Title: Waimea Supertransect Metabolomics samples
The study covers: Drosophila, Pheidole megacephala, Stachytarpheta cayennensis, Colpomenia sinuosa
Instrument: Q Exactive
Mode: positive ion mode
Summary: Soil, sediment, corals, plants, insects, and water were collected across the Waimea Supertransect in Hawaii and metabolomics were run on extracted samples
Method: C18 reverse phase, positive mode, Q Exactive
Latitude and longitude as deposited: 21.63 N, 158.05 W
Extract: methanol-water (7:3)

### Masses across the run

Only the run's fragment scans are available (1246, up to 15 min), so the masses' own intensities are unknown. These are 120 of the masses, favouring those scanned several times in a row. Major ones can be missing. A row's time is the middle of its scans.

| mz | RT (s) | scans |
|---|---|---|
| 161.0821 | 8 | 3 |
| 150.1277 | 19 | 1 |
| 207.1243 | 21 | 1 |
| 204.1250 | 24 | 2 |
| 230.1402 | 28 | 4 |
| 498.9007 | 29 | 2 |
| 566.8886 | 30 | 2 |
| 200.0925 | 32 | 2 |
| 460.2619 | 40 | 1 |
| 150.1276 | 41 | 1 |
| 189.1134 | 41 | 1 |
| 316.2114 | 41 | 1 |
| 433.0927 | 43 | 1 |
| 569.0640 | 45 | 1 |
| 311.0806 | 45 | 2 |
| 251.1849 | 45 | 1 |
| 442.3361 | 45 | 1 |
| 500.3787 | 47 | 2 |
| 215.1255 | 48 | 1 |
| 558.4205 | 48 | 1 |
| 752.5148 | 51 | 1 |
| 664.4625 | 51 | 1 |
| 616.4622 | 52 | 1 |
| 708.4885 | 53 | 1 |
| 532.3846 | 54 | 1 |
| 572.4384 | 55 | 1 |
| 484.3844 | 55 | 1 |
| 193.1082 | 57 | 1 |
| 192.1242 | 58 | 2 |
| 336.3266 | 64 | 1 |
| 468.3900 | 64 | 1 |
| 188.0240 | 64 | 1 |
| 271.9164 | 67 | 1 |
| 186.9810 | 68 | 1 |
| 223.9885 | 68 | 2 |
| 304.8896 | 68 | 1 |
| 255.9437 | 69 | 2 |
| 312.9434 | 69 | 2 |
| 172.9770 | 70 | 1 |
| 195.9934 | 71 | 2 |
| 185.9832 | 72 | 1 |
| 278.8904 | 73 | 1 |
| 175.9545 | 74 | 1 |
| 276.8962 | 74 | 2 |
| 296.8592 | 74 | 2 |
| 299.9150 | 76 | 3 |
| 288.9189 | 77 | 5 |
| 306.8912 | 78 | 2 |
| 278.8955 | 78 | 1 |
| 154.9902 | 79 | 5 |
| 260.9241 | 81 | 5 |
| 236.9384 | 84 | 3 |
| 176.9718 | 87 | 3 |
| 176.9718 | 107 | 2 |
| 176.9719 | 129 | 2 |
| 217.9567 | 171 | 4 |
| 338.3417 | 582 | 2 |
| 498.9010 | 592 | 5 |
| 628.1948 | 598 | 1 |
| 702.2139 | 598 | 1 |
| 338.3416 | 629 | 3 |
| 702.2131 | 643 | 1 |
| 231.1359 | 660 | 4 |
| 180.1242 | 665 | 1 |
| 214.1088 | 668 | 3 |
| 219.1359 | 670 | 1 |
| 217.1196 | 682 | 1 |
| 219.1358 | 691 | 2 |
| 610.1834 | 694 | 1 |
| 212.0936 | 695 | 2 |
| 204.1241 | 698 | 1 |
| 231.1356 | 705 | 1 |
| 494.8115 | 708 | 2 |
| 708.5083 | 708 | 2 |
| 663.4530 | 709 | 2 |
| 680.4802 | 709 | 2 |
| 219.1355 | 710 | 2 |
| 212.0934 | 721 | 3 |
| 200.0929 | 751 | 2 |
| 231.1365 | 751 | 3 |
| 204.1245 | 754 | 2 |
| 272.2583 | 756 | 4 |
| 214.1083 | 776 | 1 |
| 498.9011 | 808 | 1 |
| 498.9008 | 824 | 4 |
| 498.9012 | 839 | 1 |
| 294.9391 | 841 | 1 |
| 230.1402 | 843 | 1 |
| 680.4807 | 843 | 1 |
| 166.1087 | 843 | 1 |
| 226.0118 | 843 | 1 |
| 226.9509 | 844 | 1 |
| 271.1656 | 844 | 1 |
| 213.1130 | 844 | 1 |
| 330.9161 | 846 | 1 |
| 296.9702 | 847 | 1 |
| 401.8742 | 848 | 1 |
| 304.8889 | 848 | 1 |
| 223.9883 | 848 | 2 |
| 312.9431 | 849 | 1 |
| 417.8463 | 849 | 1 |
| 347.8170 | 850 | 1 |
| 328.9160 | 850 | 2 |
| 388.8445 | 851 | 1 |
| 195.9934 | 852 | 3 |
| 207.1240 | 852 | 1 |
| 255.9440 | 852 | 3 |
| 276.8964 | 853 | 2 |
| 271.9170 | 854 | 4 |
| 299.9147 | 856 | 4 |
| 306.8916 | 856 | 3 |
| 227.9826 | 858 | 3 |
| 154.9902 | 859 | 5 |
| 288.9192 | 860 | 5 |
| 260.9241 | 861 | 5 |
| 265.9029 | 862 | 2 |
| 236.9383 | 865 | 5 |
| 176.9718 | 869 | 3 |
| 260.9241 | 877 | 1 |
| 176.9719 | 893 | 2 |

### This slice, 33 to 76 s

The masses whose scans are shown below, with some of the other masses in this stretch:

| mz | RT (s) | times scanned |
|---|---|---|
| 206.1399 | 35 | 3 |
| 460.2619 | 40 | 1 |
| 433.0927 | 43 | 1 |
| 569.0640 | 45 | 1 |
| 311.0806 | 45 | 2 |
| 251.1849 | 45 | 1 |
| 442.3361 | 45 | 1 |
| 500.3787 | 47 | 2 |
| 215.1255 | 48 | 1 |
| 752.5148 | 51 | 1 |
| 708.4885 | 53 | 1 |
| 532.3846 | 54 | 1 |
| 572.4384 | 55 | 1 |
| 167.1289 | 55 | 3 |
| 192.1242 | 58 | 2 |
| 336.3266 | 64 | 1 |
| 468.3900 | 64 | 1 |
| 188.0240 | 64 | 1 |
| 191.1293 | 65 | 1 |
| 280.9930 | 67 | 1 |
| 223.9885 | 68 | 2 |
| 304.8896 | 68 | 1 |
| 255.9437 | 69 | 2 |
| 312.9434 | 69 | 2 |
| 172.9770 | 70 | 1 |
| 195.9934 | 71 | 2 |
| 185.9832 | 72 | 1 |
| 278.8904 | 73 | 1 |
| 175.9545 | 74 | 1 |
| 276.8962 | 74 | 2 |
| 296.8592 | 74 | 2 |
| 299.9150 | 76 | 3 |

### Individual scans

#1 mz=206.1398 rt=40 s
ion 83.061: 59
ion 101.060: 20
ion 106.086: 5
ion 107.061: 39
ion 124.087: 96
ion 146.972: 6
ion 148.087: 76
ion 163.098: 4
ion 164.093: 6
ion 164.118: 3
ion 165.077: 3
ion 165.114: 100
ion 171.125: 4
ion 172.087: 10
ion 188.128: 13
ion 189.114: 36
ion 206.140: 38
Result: Composition C10H16N5+; not identified further. (p = 1.00).
Peak formulas, by exact mass:
m/z 83.061 C4H7N2+
m/z 107.061 C6H7N2+ (loss of C4H9N3)
m/z 124.087 C6H10N3+ (loss of C4H6N2)
m/z 148.087 C8H10N3+ (loss of C2H6N2)
m/z 164.093 C7H10N5+ (loss of C3H6)
m/z 165.114 C8H13N4+ (loss of C2H3N)
m/z 189.114 C10H13N4+ (loss of NH3)
m/z 206.140 precursor

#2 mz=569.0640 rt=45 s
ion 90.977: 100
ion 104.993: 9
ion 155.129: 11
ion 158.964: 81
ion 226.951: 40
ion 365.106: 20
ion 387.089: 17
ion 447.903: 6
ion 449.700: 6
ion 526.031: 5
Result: Reads as inorganic or metal-containing ion. (p = 0.80)

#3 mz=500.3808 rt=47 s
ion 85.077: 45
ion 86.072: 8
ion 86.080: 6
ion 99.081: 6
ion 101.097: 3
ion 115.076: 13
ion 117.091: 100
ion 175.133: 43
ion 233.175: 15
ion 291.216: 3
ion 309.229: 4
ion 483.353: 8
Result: [M+NH4]+ of C24H50O9: PPG (8), CC(O)COC(C)COC(C)COC(C)COC(C)COC(C)COC(C)COC(C)CO, or an isomer much like it. (p = 0.92). Class: Organooxygen compounds.
Peak formulas, by exact mass:
m/z 99.081 C6H11O+
m/z 115.076 C6H11O2+
m/z 117.091 C6H13O2+
m/z 175.133 C9H19O3+
m/z 233.175 C12H25O4+
m/z 483.353 C24H51O9+ (loss of NH3)
Structure candidates for C24H50O9 [M+NH4]+, most likely first:
PPG (8), CC(O)COC(C)COC(C)COC(C)COC(C)COC(C)COC(C)COC(C)CO, p=0.37
OCCCOCCCOCCCOCCCOCCCOCCCOCCCOCCCO, p=0.05
CC(O)COC(C)COC(C)COC(C)COCC(C)OCC(C)OCC(C)OCC(C)O, p=0.04
something else, p=0.54

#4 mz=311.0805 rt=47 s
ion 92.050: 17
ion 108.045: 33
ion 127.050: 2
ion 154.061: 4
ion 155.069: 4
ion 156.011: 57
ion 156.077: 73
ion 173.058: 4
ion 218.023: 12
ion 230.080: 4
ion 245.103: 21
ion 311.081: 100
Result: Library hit: Sulfadimethoxine; C12H14N4O4S; [M+H]+; COc1cc(NS(=O)(=O)c2ccc(N)cc2)nc(OC)n1.
Peak formulas, by exact mass:
m/z 92.050 C6H6N+
m/z 108.045 C6H6NO+
m/z 127.050 C5H7N2O2+
m/z 154.061 C6H8N3O2+
m/z 156.011 C6H6NO2S+
m/z 156.077 C6H10N3O2+
m/z 218.023 C6H8N3O4S+ (loss of C6H7N)
m/z 245.103 C12H13N4O2+ (loss of H2O2S)
m/z 311.081 precursor

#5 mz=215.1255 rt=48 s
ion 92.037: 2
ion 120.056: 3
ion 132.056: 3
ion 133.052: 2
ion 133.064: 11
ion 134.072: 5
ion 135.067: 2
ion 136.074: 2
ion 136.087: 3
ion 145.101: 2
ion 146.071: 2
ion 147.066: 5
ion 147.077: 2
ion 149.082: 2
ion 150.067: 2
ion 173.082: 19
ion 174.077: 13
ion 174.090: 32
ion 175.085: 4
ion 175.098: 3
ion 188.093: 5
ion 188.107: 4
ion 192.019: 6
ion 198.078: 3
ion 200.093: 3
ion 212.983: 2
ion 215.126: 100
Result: Small ions: 149.082 C6H13O4+, 147.077 C5H11N2O3+, 134.072 C7H8N3+, 120.056 C6H6N3+.

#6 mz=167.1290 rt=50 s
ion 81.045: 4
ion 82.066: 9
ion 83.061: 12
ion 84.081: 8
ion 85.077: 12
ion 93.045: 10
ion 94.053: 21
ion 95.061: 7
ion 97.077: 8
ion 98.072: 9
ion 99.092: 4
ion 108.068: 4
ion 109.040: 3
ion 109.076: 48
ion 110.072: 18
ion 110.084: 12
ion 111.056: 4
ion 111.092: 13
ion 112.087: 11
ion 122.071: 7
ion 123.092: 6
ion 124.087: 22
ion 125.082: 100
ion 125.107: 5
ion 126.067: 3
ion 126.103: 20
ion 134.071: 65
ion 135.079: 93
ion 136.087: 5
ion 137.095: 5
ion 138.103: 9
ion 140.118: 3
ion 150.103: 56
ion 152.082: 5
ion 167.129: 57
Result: C8H15N4+; most likely C8H14N4 as [M+H]+. No structure assigned. (p = 0.80).
Peak formulas, by exact mass:
m/z 82.066 C5H8N+ (loss of C3H7N3)
m/z 83.061 C4H7N2+ (loss of C4H8N2)
m/z 84.081 C5H10N+ (loss of C3H5N3)
m/z 85.077 C4H9N2+ (loss of C4H6N2)
m/z 93.045 C5H5N2+ (loss of C3H10N2)
m/z 94.053 C5H6N2+•
m/z 95.061 C5H7N2+ (loss of C3H8N2)
m/z 97.077 C5H9N2+ (loss of C3H6N2)
m/z 98.072 C4H8N3+ (loss of C4H7N)
m/z 109.076 C6H9N2+ (loss of C2H6N2)
m/z 110.072 C5H8N3+ (loss of C3H7N)
m/z 111.092 C6H11N2+ (loss of C2H4N2)
m/z 112.087 C5H10N3+ (loss of C3H5N)
m/z 122.071 C6H8N3+ (loss of C2H7N)
m/z 123.092 C7H11N2+ (loss of CH4N2)
m/z 124.087 C6H10N3+ (loss of C2H5N)
m/z 125.082 C5H9N4+ (loss of C3H6)
m/z 125.107 C7H13N2+ (loss of CH2N2)
m/z 126.103 C6H12N3+ (loss of C2H3N)
m/z 135.079 C7H9N3+•
m/z 136.087 C7H10N3+ (loss of CH5N)
m/z 138.103 C7H12N3+ (loss of CH3N)
m/z 150.103 C8H12N3+ (loss of NH3)
m/z 167.129 precursor

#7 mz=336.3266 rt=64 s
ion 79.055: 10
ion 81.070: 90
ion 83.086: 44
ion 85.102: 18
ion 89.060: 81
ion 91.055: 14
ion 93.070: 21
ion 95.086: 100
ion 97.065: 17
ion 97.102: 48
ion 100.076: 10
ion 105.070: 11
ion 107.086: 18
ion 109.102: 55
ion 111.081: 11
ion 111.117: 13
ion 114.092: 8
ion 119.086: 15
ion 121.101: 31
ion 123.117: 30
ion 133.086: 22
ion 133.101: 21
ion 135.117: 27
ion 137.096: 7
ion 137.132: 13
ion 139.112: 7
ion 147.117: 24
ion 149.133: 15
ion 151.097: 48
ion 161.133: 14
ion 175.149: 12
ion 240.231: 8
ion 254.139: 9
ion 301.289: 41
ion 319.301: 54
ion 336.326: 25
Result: Best ion formula, uncertain: C22H42NO+. (p = 0.87).
Peak formulas, by exact mass:
m/z 79.055 C6H7+
m/z 81.070 C6H9+
m/z 83.086 C6H11+
m/z 85.102 C6H13+
m/z 91.055 C7H7+
m/z 93.070 C7H9+
m/z 95.086 C7H11+
m/z 97.065 C6H9O+
m/z 97.102 C7H13+
m/z 100.076 C5H10NO+
m/z 105.070 C8H9+
m/z 107.086 C8H11+
m/z 109.102 C8H13+
m/z 111.081 C7H11O+
m/z 111.117 C8H15+
m/z 114.092 C6H12NO+
m/z 119.086 C9H11+
m/z 121.101 C9H13+
m/z 123.117 C9H15+
m/z 133.101 C10H13+
m/z 135.117 C10H15+
m/z 137.096 C9H13O+
m/z 137.132 C10H17+
m/z 139.112 C9H15O+
m/z 147.117 C11H15+
m/z 149.133 C11H17+
m/z 161.133 C12H17+
m/z 175.149 C13H19+
m/z 301.289 C22H37+ (loss of H2O + NH3)
m/z 319.301 C22H39O+ (loss of NH3)
m/z 336.326 precursor

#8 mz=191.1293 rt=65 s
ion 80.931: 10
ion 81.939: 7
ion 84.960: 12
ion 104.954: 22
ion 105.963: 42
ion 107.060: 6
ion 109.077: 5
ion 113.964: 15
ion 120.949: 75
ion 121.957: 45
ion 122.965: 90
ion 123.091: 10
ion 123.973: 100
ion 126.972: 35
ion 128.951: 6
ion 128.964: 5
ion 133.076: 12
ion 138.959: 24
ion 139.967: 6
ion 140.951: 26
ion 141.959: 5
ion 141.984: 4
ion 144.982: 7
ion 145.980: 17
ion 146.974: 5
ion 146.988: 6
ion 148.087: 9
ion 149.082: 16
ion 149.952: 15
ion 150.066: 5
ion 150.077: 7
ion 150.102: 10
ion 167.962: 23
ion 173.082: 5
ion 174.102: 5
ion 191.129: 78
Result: Composition C10H15N4+; not identified further. This ion alone may not settle the call. Much of the strong signal is not assigned to this ion.

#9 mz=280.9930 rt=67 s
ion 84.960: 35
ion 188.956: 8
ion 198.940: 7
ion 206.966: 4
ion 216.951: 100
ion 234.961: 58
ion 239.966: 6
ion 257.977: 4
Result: Reads as inorganic or metal-containing ion. (p = 0.80)

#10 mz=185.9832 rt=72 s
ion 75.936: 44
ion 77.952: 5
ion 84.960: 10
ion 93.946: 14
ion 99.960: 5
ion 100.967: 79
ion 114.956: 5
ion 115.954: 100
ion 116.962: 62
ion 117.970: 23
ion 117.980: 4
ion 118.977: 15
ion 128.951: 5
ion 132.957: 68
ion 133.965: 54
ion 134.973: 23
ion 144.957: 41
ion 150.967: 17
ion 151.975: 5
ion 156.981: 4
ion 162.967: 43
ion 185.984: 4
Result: Reads as inorganic or metal-containing ion. (p = 0.80)

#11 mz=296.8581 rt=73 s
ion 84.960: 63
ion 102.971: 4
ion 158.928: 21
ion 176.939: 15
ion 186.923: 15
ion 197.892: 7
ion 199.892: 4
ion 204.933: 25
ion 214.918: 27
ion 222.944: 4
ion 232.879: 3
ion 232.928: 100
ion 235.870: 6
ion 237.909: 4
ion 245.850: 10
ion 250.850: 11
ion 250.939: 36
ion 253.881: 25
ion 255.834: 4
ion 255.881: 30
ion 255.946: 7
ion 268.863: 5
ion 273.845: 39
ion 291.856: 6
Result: Reads as inorganic or metal-containing ion. (p = 0.80)

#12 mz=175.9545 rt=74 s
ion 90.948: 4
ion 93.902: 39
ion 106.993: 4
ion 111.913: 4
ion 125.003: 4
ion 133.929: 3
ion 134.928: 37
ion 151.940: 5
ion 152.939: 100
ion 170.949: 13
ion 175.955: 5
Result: Reads as inorganic or metal-containing ion. (p = 0.80)

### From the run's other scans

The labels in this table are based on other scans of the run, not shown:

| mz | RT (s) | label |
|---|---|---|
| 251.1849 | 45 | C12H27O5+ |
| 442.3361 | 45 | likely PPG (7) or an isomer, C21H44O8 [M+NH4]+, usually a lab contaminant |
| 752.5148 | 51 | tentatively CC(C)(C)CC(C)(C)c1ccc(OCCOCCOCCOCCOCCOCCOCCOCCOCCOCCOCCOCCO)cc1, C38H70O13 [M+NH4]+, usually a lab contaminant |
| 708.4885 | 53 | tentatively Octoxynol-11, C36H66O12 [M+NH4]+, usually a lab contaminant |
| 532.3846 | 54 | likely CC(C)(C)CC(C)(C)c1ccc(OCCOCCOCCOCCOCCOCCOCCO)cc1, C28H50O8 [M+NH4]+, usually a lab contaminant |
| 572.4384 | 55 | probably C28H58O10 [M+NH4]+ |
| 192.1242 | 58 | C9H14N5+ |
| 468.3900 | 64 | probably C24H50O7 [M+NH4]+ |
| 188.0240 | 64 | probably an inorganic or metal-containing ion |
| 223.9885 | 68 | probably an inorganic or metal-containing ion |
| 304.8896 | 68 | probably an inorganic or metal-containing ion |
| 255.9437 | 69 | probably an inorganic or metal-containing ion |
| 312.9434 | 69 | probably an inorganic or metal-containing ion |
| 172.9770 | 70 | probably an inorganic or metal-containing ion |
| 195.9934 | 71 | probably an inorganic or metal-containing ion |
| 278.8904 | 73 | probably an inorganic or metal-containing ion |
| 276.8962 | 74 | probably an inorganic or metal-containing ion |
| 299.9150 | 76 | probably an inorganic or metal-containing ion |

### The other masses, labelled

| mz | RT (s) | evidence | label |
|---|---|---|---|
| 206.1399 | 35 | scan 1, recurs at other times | C10H16N5+ (perhaps background, or a peak's tail) |
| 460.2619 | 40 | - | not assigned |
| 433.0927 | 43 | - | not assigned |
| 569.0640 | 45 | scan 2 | probably an inorganic or metal-containing ion |
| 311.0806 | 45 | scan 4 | putatively Sulfadimethoxine, C12H14N4O4S [M+H]+, often an added standard |
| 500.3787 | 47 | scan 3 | PPG (8) or an isomer, C24H50O9 [M+NH4]+, usually a lab contaminant |
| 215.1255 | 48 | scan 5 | not assigned |
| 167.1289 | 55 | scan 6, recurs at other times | probably C8H14N4 [M+H]+ (perhaps background, or a peak's tail) |
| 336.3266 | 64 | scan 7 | tentatively C22H42NO+ |
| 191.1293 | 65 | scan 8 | probably C10H15N4+ (the spectrum may be mixed) |
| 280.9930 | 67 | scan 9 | probably an inorganic or metal-containing ion |
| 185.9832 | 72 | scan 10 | probably an inorganic or metal-containing ion |
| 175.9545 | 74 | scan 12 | probably an inorganic or metal-containing ion |
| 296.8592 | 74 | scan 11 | probably an inorganic or metal-containing ion |